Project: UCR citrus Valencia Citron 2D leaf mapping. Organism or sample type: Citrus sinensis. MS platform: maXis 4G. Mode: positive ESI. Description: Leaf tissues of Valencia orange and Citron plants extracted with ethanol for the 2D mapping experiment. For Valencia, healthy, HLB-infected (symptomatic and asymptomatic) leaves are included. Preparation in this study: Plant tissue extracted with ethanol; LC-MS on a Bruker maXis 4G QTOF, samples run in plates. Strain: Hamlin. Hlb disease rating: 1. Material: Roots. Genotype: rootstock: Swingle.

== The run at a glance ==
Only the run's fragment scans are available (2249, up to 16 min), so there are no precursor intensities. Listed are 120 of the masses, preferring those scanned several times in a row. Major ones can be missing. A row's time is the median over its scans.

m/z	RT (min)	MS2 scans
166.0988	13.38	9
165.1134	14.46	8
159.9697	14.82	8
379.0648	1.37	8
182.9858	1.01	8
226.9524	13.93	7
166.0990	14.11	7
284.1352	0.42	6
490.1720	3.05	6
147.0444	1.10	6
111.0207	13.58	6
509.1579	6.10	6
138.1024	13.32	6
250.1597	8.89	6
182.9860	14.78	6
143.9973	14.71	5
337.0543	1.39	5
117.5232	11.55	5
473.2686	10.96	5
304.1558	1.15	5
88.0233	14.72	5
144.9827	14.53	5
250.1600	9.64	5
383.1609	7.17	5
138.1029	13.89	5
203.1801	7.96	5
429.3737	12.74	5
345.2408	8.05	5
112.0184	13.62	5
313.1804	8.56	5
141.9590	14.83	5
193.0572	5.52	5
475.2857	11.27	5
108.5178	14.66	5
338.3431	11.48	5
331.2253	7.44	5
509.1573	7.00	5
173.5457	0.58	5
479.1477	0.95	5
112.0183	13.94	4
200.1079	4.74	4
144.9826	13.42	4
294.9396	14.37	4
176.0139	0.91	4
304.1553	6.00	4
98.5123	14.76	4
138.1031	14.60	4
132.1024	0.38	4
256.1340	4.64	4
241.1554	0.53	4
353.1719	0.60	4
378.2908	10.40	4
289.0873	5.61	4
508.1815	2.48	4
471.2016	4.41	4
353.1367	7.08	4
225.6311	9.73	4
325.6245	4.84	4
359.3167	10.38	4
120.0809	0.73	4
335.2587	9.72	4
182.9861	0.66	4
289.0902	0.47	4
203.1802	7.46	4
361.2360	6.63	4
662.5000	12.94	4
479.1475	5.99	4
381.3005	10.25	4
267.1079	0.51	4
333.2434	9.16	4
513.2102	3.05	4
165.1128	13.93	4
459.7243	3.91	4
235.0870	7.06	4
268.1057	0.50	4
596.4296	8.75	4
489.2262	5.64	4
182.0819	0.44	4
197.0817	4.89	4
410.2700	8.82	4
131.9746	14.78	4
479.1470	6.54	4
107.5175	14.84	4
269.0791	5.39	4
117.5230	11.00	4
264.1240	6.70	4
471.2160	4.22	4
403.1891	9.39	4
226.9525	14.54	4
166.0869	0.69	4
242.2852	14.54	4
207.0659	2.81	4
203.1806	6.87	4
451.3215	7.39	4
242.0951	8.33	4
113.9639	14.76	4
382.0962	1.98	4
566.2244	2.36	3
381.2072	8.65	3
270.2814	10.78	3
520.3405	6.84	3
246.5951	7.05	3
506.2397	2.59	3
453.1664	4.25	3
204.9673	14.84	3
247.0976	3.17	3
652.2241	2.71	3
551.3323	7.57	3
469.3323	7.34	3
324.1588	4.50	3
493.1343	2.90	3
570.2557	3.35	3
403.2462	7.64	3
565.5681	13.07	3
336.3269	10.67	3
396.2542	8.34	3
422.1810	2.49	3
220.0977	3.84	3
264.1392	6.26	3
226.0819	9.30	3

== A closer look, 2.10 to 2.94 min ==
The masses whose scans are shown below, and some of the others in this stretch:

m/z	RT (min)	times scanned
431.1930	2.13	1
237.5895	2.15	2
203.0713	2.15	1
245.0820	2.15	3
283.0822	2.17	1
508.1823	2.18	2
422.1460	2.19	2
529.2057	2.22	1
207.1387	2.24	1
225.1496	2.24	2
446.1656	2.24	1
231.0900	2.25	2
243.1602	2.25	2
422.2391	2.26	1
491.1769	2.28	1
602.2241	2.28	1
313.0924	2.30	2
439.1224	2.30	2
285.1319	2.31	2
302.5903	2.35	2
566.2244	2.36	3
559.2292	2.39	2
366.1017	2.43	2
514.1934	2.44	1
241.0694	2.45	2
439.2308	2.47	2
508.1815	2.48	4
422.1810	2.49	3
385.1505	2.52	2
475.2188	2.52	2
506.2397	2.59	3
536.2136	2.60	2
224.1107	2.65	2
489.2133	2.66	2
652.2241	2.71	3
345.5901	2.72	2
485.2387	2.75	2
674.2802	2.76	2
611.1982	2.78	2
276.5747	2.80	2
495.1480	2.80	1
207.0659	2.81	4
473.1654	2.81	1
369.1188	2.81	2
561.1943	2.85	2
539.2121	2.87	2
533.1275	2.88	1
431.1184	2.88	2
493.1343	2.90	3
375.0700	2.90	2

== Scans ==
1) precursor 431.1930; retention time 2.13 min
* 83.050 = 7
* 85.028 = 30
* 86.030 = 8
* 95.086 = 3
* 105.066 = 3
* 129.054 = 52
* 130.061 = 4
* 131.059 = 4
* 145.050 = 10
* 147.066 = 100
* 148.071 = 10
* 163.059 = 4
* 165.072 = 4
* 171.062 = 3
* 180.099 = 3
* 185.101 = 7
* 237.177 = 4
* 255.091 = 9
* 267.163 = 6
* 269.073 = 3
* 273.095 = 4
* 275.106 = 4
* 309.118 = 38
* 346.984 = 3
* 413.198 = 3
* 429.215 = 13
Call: Tentatively 2-Phenylethyl D-rutinoside, CC1OC(OCC2OC(OCCc3ccccc3)C(O)C(O)C2O)C(O)C(O)C1O or a related isomer (C20H30O10, [M+H]+).
Chance of each structure for C20H30O10 [M+H]+:
18% 2-Phenylethyl D-rutinoside, CC1OC(OCC2OC(OCCc3ccccc3)C(O)C(O)C2O)C(O)C(O)C1O
82% other
Peaks:
83.050: C5H7O+
85.028: C4H5O2+
129.054: C6H9O3+
145.050: C6H9O4+
147.066: C6H11O4+
309.118: C12H21O9+

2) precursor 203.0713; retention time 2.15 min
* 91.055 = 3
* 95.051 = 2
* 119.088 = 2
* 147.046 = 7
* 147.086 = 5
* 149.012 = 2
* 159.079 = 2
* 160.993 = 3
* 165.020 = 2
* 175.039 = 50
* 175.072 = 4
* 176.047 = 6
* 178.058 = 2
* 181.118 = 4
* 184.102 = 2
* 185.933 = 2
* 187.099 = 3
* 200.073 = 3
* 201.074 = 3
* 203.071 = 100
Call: Ion C12H11O3+, likely [M+H]+ of C12H10O3; structure open. This scan alone may not settle the call.
Peaks:
91.055: C7H7+
95.051: C6H7O+
147.046: C9H7O2+
175.039: C10H7O3+
203.071: C12H11O3+ (precursor)

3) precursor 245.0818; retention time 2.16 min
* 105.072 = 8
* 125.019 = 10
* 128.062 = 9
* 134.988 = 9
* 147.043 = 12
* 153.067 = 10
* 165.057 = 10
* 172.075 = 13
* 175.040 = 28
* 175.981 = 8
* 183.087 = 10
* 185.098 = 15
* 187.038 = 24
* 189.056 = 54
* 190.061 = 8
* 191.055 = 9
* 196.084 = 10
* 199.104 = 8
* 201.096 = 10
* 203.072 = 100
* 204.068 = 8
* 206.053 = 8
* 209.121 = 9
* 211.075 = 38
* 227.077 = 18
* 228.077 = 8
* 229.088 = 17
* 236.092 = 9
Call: Tentative composition C14H13O4+.
Chance of each structure:
25% Khellactone, CC1(C)Oc2ccc3ccc(=O)oc3c2C(O)C1O as [M+H-H2O]+
8% Suberenone, COc1cc2oc(=O)ccc2cc1C=CC(C)=O as [M+H]+
5% (2-oxo-8-prop-2-enylchromen-7-yl) acetate, C=CCc1c(OC(C)=O)ccc2ccc(=O)oc12 as [M+H]+
3% 7-methoxy-8-[(E)-3-oxobut-1-enyl]chromen-2-one, COc1ccc2ccc(=O)oc2c1C=CC(C)=O as [M+H]+
59% other
Peaks:
147.043: C9H7O2+
175.040: C10H7O3+
187.038: C11H7O3+
189.056: C11H9O3+
203.072: C12H11O3+

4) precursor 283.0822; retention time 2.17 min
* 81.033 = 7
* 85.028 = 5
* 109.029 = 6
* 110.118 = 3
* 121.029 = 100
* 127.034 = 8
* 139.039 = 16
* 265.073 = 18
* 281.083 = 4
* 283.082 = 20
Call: The ion is C13H15O7+.
Peaks:
81.033: C5H5O+
85.028: C4H5O2+
109.029: C6H5O2+
121.029: C7H5O2+
139.039: C7H7O3+
265.073: C13H13O6+
283.082: C13H15O7+ (precursor)

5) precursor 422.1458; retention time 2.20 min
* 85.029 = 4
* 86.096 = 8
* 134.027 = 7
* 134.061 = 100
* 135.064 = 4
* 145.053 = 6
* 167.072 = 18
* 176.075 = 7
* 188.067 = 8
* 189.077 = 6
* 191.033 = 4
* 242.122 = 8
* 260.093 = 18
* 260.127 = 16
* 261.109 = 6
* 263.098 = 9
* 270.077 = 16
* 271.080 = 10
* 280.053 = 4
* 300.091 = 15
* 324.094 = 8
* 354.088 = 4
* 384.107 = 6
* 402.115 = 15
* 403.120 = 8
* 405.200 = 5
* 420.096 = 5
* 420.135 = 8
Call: Precursor loses C6H10O5 to 260.093. Small ions: 86.096 C5H12N+.

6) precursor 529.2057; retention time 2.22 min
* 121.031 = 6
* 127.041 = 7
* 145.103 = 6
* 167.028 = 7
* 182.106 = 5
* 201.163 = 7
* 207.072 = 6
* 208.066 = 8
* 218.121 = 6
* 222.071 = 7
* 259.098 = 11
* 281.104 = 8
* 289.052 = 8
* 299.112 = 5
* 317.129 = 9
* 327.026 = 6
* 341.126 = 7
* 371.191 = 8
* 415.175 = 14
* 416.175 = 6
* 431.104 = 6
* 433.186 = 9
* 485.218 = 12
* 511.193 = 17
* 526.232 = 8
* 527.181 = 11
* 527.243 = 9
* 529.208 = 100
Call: Tentative composition C26H34NaO10+. This scan alone may not settle the call.
Peaks:
127.041: C6H7O3+
145.103: C11H13+
259.098: C15H15O4+
281.104: C14H17O6+
341.126: C16H21O8+
485.218: C25H34NaO8+
511.193: C26H32NaO9+
529.208: C26H34NaO10+ (precursor)

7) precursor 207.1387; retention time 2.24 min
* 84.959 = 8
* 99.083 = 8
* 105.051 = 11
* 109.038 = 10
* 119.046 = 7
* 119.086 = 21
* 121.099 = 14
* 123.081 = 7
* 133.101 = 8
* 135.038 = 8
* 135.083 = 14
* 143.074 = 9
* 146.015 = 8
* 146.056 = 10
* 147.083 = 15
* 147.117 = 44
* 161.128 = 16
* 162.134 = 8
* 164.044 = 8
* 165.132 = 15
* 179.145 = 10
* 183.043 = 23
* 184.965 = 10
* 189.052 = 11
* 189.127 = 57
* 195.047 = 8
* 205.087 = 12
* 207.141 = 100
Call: Tentative composition C13H19O2+.

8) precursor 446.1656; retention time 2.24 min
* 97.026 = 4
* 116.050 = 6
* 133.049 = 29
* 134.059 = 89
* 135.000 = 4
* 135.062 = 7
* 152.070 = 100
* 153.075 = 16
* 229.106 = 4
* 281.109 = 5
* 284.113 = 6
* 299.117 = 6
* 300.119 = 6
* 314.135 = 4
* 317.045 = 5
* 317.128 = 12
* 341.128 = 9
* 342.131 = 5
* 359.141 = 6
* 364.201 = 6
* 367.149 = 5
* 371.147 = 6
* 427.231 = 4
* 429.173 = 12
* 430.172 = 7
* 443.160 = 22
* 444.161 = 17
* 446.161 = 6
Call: Ion C19H28NO11+, likely [M+H]+ of C19H27NO11; structure open.
Chance of each structure for C19H27NO11 [M+H]+:
32% Lucuminamide, NC(=O)C(OC1OC(COC2OCC(O)C(O)C2O)C(O)C(O)C1O)c1ccccc1
68% other
Peaks:
116.050: C8H6N+
133.049: C5H9O4+
134.059: C8H8NO+
152.070: C8H10NO2+
284.113: C13H18NO6+

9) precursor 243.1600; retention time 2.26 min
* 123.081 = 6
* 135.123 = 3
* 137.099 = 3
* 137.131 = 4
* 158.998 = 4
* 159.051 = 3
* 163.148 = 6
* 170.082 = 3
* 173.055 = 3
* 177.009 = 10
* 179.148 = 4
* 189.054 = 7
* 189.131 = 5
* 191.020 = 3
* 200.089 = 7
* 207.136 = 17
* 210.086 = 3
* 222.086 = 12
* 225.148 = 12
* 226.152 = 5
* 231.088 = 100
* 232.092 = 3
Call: The ion is C13H23O4+. This scan alone may not settle the call. Much of the strong signal is not assigned to this ion.

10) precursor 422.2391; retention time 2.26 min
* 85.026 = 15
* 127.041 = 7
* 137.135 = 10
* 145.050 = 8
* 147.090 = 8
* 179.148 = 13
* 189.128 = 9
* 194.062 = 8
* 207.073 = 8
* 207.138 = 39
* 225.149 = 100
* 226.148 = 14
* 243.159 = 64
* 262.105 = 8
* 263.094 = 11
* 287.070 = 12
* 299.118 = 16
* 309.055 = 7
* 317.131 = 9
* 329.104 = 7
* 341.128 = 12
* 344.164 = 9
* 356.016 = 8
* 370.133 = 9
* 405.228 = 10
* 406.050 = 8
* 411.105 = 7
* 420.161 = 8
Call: Ion C19H36NO9+, likely [M+NH4]+ of C19H32O9; structure open. This scan alone may not settle the call.
Peaks:
145.050: C6H9O4+
189.128: C13H17O+
194.062: C13H8NO+
207.138: C13H19O2+
225.149: C13H21O3+
243.159: C13H23O4+

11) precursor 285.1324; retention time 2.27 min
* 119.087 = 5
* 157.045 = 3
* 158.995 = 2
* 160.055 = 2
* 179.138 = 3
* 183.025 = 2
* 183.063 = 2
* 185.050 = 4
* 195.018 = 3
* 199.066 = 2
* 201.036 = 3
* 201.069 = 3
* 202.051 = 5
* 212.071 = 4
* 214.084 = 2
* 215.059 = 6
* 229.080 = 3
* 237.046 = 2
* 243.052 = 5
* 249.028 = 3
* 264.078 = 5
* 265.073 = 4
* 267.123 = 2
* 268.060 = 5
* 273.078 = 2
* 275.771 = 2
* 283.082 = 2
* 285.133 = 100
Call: Tentative composition C14H21O6+. This ion alone may not settle the call.

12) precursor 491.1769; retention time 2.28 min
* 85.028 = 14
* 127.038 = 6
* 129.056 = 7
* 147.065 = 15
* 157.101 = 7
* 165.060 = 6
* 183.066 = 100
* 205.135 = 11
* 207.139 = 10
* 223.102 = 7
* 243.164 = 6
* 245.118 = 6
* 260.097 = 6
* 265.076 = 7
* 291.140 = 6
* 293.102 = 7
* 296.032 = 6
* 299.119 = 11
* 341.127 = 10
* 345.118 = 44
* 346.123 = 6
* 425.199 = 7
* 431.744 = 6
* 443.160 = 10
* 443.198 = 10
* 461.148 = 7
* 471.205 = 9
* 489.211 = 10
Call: The ion is C21H31O13+. Class: Organooxygen compounds.
Peaks:
85.028: C4H5O2+
127.038: C6H7O3+
129.056: C6H9O3+
147.065: C6H11O4+
157.101: C12H13+
183.066: C9H11O4+
207.139: C13H19O2+
245.118: C15H17O3+
291.140: C20H19O2+
293.102: C15H17O6+
341.127: C16H21O8+
345.118: C15H21O9+
443.160: C20H27O11+

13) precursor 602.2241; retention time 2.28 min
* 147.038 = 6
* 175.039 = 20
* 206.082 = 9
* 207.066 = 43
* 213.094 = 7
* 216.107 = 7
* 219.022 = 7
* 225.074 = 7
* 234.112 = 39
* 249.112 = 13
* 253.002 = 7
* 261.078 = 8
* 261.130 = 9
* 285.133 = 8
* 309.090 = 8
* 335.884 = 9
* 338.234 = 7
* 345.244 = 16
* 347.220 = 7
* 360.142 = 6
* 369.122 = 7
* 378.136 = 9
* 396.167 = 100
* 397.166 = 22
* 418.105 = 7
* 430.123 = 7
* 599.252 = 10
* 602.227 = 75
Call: Candidate ion formulas, none certain: C27H40NO12S+, score 0.10.

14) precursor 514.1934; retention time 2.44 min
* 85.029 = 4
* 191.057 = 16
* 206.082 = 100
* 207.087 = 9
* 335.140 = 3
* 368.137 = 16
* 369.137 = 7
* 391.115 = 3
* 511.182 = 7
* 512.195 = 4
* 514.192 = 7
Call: Ion C23H32NO12+, likely [M+H]+ of C23H31NO12; structure open. Class: Quinolines and derivatives.
Chance of each structure for C23H31NO12 [M+H]+:
14% COc1cc(=O)n(C)c2c(OC3OC(COC4OC(C)C(O)C(O)C4O)C(O)C(O)C3O)cccc12 (in silico)
86% other
Peaks:
191.057: C7H11O6+
206.082: C11H12NO3+
368.137: C17H22NO8+
514.192: C23H32NO12+ (precursor)

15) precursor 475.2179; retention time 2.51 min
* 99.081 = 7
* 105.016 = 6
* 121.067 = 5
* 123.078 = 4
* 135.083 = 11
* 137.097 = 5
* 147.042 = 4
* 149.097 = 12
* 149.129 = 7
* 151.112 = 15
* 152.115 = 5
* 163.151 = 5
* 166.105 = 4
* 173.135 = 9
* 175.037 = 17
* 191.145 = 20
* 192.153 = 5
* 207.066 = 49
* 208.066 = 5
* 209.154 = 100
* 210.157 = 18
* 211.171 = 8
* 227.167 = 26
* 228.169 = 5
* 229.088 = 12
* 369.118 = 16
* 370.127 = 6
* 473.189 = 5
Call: Ion C22H35O11+, likely [M+H]+ of C22H34O11; structure open.
Peaks:
99.081: C6H11O+
137.097: C9H13O+
149.097: C10H13O+
151.112: C10H15O+
173.135: C13H17+
191.145: C13H19O+
207.066: C11H11O4+
209.154: C13H21O2+
211.171: C13H23O2+
227.167: C13H23O3+
229.088: C14H13O3+

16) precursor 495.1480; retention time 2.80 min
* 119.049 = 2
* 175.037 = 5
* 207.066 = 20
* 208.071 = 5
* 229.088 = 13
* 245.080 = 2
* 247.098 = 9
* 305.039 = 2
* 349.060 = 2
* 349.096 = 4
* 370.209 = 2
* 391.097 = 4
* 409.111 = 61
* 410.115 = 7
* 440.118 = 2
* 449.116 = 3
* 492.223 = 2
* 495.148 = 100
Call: [M+Na]+ of C21H28O12; probably COc1cc(C=CC(=O)OCC2OC(OC(C)(C)C(=O)O)C(O)C(O)C2O)cc(OC)c1O or a near isomer. Class: Cinnamic acids and derivatives.
Peaks:
175.037: C8H8NaO3+
207.066: C11H11O4+
229.088: C14H13O3+
247.098: C14H15O4+
349.096: C17H17O8+
409.111: C17H22NaO10+
495.148: C21H28NaO12+ (precursor)

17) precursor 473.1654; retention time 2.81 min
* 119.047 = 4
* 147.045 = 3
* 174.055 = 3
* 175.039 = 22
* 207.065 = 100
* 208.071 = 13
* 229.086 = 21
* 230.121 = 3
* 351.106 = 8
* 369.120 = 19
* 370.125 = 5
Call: Elutes with scan 16, and the two masses fit one molecule, C21H28O12, as [M+Na]+ there and [M+H]+ here. So this ion is probably C21H29O12+.
Chance of each structure for C21H28O12 [M+H]+:
52% COc1cc(C=CC(=O)OCC2OC(OC(C)(C)C(=O)O)C(O)C(O)C2O)cc(OC)c1O
48% other
Peaks:
175.039: C10H7O3+
207.065: C11H11O4+
229.086: C14H13O3+
351.106: C17H19O8+
369.120: C17H21O9+

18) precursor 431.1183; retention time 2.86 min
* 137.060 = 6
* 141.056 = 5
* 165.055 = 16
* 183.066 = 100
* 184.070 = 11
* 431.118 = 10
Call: Ion C18H23O12+, likely [M+H]+ of C18H22O12; structure open.
Peaks:
137.060: C8H9O2+
141.056: C7H9O3+
165.055: C9H9O3+
183.066: C9H11O4+
431.118: C18H23O12+ (precursor)

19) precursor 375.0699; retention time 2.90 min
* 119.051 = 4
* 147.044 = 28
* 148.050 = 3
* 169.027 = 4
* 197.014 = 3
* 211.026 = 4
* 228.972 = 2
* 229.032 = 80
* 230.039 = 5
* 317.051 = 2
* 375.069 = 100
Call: Ion C16H16NaO9+, likely [M+Na]+ of C16H16O9; structure open.
Chance of each structure for C16H16O9 [M+Na]+:
10% COC(=O)C(CC(=O)O)C(OC(=O)C=Cc1ccc(O)cc1)C(=O)O (in silico)
9% COC(=O)CC(C(=O)O)C(OC(=O)C=Cc1ccc(O)cc1)C(=O)O
81% other
Peaks:
119.051: C8H7O+
147.044: C9H7O2+
169.027: C9H6NaO2+
211.026: C9H7O6+
229.032: C7H10NaO7+
375.069: C16H16NaO9+ (precursor)

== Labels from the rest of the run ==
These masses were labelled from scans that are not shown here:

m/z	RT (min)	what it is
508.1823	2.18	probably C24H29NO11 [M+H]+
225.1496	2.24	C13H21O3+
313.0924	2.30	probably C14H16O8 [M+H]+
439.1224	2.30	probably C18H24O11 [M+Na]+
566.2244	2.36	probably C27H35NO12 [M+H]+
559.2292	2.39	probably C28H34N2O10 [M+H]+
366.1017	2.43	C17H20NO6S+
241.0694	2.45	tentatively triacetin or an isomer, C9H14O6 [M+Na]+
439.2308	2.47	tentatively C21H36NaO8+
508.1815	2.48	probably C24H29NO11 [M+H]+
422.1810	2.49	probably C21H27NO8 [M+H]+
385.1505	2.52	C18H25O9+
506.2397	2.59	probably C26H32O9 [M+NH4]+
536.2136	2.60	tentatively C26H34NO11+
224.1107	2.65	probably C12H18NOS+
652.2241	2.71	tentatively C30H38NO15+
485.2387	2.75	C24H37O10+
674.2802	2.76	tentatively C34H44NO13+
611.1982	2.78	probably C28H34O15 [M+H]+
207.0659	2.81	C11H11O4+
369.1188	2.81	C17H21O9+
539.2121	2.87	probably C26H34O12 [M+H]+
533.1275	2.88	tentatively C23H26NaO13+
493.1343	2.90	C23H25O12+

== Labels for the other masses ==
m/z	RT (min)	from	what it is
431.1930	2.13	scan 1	tentatively 2-Phenylethyl D-rutinoside or an isomer, C20H30O10 [M+H]+
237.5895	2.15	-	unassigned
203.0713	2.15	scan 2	probably C12H10O3 [M+H]+
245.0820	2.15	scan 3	tentatively C14H13O4+
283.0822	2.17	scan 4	C13H15O7+
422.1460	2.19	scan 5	unassigned
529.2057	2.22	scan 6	tentatively C26H34NaO10+
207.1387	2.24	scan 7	tentatively C13H19O2+
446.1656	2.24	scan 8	probably C19H27NO11 [M+H]+
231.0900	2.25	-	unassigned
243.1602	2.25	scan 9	probably C13H23O4+ (the spectrum may be mixed)
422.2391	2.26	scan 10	probably C19H32O9 [M+NH4]+
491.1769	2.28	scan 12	C21H31O13+
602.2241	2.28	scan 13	unassigned
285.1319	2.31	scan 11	tentatively C14H21O6+
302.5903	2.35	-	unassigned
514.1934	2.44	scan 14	probably C23H31NO12 [M+H]+
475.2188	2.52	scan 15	probably C22H34O11 [M+H]+
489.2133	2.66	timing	probably [M+H]+ of the molecule that gives 506.2397 (C26H32O9)
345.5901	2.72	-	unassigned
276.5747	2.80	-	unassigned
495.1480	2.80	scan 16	likely COc1cc(C=CC(=O)OCC2OC(OC(C)(C)C(=O)O)C(O)C(O)C2O)cc(OC)c1O or an isomer, C21H28O12 [M+Na]+
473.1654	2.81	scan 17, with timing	probably [M+H]+ of the molecule that gives 495.1480 (C21H28O12)
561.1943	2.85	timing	probably [M+Na]+ of the molecule that gives 539.2121 (C26H34O12)
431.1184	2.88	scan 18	probably C18H22O12 [M+H]+
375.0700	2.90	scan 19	probably C16H16O9 [M+Na]+

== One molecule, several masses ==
- At 2.59 min, 2 masses probably come from one molecule, C26H32O9: 506.2397 [M+NH4]+ and 489.2133 [M+H]+.
- At 2.80 min, 2 masses probably come from one molecule, likely COc1cc(C=CC(=O)OCC2OC(OC(C)(C)C(=O)O)C(O)C(O)C2O)cc(OC)c1O or an isomer (C21H28O12): 495.1480 [M+Na]+ and 473.1654 [M+H]+.
- At 2.87 min, 2 masses probably come from one molecule, C26H34O12: 539.2121 [M+H]+ and 561.1943 [M+Na]+.